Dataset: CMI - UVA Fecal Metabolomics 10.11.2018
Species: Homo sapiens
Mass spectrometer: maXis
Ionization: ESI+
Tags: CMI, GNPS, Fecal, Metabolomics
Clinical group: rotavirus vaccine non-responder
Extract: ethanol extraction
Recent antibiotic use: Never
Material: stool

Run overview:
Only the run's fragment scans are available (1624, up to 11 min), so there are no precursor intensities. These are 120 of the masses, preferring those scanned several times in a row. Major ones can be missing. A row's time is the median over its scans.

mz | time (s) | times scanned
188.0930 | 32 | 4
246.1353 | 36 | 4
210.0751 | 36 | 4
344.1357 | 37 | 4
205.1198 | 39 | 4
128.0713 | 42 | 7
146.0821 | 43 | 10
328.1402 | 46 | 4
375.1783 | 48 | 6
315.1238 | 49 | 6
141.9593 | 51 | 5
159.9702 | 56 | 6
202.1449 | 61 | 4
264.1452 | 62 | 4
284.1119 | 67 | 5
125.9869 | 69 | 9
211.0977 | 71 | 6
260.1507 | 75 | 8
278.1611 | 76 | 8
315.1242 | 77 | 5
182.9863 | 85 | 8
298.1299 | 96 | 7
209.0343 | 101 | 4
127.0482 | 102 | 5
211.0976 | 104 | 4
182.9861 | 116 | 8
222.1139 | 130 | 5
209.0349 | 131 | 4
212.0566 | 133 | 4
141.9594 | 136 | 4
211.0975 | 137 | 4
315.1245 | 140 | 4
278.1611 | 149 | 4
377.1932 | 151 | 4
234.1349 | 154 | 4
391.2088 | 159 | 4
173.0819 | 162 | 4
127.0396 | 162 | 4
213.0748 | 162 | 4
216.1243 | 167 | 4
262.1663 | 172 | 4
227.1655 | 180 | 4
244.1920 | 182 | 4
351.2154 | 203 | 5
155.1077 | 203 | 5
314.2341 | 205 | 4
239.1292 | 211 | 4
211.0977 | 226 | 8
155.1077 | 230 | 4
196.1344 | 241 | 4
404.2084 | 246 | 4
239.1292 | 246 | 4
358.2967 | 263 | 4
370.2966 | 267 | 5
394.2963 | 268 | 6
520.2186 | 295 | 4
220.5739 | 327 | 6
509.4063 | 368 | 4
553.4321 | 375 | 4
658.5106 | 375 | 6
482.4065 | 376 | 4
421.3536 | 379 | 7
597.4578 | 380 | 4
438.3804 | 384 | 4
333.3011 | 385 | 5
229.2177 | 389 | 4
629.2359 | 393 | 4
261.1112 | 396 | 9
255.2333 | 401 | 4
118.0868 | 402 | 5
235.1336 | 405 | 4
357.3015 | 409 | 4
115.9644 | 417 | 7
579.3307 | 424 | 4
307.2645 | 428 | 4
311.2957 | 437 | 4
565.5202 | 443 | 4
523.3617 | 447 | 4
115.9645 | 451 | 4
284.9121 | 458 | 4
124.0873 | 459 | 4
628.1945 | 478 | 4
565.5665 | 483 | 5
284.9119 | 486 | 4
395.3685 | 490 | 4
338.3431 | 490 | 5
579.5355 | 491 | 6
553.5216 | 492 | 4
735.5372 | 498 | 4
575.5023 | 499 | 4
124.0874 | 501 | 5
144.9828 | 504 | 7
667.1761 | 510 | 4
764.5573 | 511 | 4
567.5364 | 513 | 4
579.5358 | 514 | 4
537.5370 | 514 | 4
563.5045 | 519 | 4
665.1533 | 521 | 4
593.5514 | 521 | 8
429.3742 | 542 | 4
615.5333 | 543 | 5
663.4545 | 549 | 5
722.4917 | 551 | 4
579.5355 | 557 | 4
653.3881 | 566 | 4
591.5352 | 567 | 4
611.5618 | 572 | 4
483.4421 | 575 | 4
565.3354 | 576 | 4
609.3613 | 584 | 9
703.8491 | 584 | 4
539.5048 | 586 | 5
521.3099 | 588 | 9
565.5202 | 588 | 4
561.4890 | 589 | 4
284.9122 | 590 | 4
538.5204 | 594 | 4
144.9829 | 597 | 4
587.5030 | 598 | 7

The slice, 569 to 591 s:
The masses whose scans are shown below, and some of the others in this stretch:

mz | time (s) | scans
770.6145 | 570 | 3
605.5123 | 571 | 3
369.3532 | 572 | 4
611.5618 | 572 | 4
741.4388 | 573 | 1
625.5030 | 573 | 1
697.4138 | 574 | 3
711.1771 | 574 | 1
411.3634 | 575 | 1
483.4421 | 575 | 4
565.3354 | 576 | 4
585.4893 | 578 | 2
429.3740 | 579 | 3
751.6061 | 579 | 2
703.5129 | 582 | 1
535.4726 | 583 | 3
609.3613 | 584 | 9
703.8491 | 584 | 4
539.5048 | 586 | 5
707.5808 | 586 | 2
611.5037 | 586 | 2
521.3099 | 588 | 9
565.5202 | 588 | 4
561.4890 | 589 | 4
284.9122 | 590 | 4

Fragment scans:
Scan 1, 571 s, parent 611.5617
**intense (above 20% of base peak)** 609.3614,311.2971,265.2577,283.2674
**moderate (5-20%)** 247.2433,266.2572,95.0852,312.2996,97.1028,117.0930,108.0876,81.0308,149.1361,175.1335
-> Fragments with one fitting formula: 95.0852 C7H11+.

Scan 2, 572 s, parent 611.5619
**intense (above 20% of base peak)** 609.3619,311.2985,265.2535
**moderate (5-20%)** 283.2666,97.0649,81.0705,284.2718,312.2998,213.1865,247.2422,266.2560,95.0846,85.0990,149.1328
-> Ion formula probably C38H75O5+. Another ion of the same compound would help confirm this.

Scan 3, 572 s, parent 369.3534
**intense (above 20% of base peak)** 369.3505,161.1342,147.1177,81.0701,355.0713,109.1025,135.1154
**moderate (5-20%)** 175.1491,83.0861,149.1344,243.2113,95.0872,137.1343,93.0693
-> Fragments with one fitting formula: 147.1177 C11H15+, 109.1025 C8H13+, 83.0861 C6H11+, 81.0701 C6H9+.

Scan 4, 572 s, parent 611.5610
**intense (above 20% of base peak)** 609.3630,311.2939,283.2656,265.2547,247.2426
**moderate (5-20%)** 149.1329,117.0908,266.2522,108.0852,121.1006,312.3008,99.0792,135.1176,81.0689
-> Ion formula probably C38H75O5+.

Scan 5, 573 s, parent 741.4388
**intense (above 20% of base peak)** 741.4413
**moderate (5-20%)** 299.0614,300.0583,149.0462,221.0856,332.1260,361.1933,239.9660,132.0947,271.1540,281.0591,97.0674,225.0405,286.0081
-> Unassigned.

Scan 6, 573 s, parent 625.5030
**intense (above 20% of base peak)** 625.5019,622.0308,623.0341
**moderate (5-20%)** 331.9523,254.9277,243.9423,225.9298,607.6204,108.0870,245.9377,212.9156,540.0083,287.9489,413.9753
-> Reads as inorganic or metal-containing ion.

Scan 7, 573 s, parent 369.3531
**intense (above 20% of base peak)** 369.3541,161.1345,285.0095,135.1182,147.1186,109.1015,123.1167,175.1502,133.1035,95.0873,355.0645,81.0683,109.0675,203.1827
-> The ion is C27H45+. Much of the strong signal is not assigned to this ion.

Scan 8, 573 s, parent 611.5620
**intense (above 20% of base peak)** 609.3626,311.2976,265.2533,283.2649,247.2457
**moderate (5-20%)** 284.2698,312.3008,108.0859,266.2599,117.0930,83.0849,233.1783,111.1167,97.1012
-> Ion formula probably C38H75O5+. Another ion of the same compound would help confirm this. Much of the strong signal is not assigned to this ion.

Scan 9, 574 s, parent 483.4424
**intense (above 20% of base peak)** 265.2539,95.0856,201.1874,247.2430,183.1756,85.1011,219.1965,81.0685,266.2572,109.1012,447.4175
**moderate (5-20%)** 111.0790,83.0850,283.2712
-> The ion is C30H59O4+. A better scan would help confirm this.
Chance of each structure for C30H58O4 [M+H]+:
  14-dodecanoyloxyoctadecanoic acid, CCCCCCCCCCCC(=O)OC(CCCC)CCCCCCCCCCCCC(=O)O (0.04)
  11-dodecanoyloxyoctadecanoic acid, CCCCCCCCCCCC(=O)OC(CCCCCCC)CCCCCCCCCC(=O)O (0.03)
  4-dodecanoyloxyoctadecanoic acid, CCCCCCCCCCCCCCC(CCC(=O)O)OC(=O)CCCCCCCCCCC (0.03)
  5-dodecanoyloxyoctadecanoic acid, CCCCCCCCCCCCCC(CCCC(=O)O)OC(=O)CCCCCCCCCCC (0.03)
  not listed (0.87)
Peak assignments:
  83.0850 C6H11+
  85.1011 C6H13+
  95.0856 C7H11+
  109.1012 C8H13+
  183.1756 C12H23O+
  219.1965 C12H27O3+
  247.2430 C18H31+
  265.2539 C18H33O+

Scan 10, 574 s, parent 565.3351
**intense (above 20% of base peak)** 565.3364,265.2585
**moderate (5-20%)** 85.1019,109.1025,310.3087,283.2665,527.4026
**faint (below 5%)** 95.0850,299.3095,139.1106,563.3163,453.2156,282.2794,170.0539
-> Fragments with one fitting formula: 85.1019 C6H13+.

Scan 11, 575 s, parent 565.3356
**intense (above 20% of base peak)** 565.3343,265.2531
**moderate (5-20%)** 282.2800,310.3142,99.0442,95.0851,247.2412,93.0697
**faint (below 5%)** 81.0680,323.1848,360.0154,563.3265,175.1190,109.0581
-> Fragments with one fitting formula: 93.0697 C7H9+.

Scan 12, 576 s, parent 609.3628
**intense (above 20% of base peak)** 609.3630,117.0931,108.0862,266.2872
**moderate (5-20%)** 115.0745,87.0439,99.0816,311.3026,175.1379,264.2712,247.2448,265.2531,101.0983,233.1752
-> Fragments with one fitting formula: 99.0816 C6H11O+, 87.0439 C4H7O2+.

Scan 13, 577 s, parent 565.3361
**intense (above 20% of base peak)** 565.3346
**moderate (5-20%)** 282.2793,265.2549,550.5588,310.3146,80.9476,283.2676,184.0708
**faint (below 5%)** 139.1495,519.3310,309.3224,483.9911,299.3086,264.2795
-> Neutral losses: CH2O2 to 519.3310. Fragments with one fitting formula: 139.1495 C10H19+.

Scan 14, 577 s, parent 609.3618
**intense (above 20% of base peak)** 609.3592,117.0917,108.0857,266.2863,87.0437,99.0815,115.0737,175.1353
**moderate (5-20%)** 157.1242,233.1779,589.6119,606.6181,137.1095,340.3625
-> Fragments with one fitting formula: 117.0917 C6H13O2+, 99.0815 C6H11O+, 87.0437 C4H7O2+.

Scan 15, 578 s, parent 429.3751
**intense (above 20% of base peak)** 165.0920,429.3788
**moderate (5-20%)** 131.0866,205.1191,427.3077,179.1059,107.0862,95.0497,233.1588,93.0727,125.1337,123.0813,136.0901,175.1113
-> Formula candidates: C29H49O2+, score 0.51. Under C29H49O2+: fragment formulas: 165.0920 C10H13O2+, 131.0866 C10H11+, 125.1337 C9H17+, 123.0813 C8H11O+, 107.0862 C8H11+, 95.0497 C6H7O+.

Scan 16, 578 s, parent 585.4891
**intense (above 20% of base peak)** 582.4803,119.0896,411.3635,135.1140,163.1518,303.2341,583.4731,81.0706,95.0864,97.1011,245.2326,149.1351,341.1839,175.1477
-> Ion formula probably C38H65O4+. Much of the strong signal is not assigned to this ion.

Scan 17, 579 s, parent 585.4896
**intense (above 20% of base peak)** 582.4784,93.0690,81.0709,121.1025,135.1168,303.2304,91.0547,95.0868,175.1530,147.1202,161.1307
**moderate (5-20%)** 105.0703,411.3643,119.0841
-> Ion formula probably C38H65O4+.

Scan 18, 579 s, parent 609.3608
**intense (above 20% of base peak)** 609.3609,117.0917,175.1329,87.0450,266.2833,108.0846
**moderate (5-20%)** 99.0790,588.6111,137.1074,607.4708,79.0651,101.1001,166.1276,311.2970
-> Fragments with one fitting formula: 137.1074 C8H13N2+, 117.0917 C6H13O2+, 87.0450 C4H7O2+.

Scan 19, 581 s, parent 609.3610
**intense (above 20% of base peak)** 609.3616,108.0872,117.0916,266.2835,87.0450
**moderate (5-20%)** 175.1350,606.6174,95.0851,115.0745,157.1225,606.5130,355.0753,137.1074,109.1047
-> Fragments with one fitting formula: 137.1074 C8H13N2+, 117.0916 C6H13O2+, 87.0450 C4H7O2+.

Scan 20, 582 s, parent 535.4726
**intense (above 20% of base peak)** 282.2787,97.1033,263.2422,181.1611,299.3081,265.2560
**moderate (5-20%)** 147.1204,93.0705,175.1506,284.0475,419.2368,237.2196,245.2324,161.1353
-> Ion formula probably C34H63O4+. A better scan would help confirm this. Much of the strong signal is not assigned to this ion.

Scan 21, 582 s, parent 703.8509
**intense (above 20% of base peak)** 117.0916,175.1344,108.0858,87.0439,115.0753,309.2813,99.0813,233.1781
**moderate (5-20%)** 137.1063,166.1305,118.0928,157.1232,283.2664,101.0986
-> Fragments with one fitting formula: 157.1232 C9H17O2+, 117.0916 C6H13O2+, 99.0813 C6H11O+, 87.0439 C4H7O2+.

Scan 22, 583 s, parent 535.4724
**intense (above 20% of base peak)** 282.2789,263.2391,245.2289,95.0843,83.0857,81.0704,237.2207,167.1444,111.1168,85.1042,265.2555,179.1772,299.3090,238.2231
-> Ion formula probably C34H63O4+. A better scan would help confirm this. Much of the strong signal is not assigned to this ion.

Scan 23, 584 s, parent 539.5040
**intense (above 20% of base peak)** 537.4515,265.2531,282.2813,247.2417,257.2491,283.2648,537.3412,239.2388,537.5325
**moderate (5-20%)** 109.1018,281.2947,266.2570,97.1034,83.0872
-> The ion is C34H67O4+.

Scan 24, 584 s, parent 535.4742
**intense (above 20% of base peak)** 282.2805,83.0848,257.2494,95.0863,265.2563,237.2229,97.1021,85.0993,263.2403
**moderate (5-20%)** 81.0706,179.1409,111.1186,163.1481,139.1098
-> Ion formula probably C34H63O4+. Much of the strong signal is not assigned to this ion.

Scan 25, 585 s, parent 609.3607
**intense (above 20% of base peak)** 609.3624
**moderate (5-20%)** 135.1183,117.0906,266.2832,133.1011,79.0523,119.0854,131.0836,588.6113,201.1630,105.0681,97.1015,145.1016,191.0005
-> Fragments with one fitting formula: 145.1016 C11H13+, 133.1011 C10H13+, 119.0854 C9H11+, 97.1015 C7H13+.

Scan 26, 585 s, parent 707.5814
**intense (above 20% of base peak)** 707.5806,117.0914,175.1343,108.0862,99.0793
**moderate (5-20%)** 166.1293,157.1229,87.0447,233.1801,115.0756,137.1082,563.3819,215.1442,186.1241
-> Fragments with one fitting formula: 137.1082 C8H13N2+, 87.0447 C4H7O2+.

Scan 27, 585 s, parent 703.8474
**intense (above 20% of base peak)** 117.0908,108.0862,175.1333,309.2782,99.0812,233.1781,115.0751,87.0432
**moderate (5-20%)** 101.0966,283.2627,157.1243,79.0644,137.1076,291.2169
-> Fragments with one fitting formula: 137.1076 C8H13N2+, 101.0966 C6H13O+, 99.0812 C6H11O+.

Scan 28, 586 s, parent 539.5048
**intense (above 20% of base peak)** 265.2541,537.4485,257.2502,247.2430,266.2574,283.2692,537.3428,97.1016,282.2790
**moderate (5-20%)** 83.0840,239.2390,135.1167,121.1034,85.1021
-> The ion is C34H67O4+. A better scan would help confirm this.

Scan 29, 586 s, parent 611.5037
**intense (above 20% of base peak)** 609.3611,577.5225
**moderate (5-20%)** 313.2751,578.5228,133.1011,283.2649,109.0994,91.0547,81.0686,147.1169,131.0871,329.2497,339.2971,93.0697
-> Ion formula probably C40H67O4+. A better scan would help confirm this. Much of the strong signal is not assigned to this ion.

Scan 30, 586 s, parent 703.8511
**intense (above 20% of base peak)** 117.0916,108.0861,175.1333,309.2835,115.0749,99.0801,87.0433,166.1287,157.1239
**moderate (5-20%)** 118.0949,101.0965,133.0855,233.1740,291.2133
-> Fragments with one fitting formula: 117.0916 C6H13O2+, 101.0965 C6H13O+.

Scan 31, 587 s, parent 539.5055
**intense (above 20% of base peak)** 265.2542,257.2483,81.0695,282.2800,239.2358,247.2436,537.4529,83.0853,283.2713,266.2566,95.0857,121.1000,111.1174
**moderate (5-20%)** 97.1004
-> The ion is C34H67O4+. A better scan would help confirm this.
Peak assignments:
  81.0695 C6H9+
  83.0853 C6H11+
  95.0857 C7H11+
  111.1174 C8H15+
  247.2436 C18H31+
  257.2483 C16H33O2+
  265.2542 C18H33O+

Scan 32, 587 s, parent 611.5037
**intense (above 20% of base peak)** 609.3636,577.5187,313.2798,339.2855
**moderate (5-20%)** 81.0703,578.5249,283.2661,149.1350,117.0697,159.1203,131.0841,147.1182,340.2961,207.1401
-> Ion formula probably C40H67O4+. A better scan would help confirm this. Much of the strong signal is not assigned to this ion.

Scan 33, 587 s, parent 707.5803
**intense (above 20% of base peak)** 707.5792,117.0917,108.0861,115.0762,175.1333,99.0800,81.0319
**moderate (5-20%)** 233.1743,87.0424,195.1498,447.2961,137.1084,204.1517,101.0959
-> Fragments with one fitting formula: 137.1084 C8H13N2+, 117.0917 C6H13O2+, 115.0762 C6H11O2+.

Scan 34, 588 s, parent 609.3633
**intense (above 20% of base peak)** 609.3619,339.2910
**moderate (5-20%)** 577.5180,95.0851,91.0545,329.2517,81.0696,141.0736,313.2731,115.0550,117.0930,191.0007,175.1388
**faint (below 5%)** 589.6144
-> Fragments with one fitting formula: 115.0550 C9H7+, 91.0545 C7H7+, 81.0696 C6H9+.

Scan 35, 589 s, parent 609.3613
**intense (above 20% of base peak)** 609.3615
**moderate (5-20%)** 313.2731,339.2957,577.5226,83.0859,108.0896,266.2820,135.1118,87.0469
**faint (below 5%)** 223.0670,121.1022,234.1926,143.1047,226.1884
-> Fragments with one fitting formula: 121.1022 C9H13+, 83.0859 C6H11+.

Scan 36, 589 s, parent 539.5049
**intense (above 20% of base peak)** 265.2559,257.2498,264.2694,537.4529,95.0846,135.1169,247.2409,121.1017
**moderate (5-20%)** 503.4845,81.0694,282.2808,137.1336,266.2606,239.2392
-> The ion is C34H67O4+. A better scan would help confirm this.

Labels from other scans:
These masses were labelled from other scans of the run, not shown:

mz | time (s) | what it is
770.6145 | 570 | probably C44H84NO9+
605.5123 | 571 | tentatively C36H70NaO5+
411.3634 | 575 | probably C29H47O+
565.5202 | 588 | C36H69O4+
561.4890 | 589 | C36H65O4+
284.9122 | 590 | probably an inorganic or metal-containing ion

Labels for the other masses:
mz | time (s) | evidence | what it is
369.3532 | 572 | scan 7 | probably C27H45+ (the spectrum may be mixed)
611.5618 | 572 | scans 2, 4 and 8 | tentatively C38H75O5+
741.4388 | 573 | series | probably an ethoxylated polymer, one of a series with steps of C2H4O
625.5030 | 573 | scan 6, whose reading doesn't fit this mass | unassigned
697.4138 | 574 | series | probably an ethoxylated polymer, one of a series with steps of C2H4O
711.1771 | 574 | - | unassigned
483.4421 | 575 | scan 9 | probably C30H59O4+
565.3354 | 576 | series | probably an ethoxylated polymer, one of a series with steps of C2H4O
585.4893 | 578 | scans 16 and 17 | tentatively C38H65O4+ (the spectrum may be mixed)
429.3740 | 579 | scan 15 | unassigned
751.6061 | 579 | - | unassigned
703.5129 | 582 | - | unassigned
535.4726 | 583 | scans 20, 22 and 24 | tentatively C34H63O4+ (the spectrum may be mixed)
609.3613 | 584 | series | probably an ethoxylated polymer, one of a series with steps of C2H4O
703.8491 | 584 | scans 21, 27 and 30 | unassigned
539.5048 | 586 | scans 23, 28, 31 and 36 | probably C34H67O4+
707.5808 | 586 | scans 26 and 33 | unassigned
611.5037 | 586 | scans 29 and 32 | tentatively C40H67O4+ (the spectrum may be mixed)
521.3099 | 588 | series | probably an ethoxylated polymer, one of a series with steps of C2H4O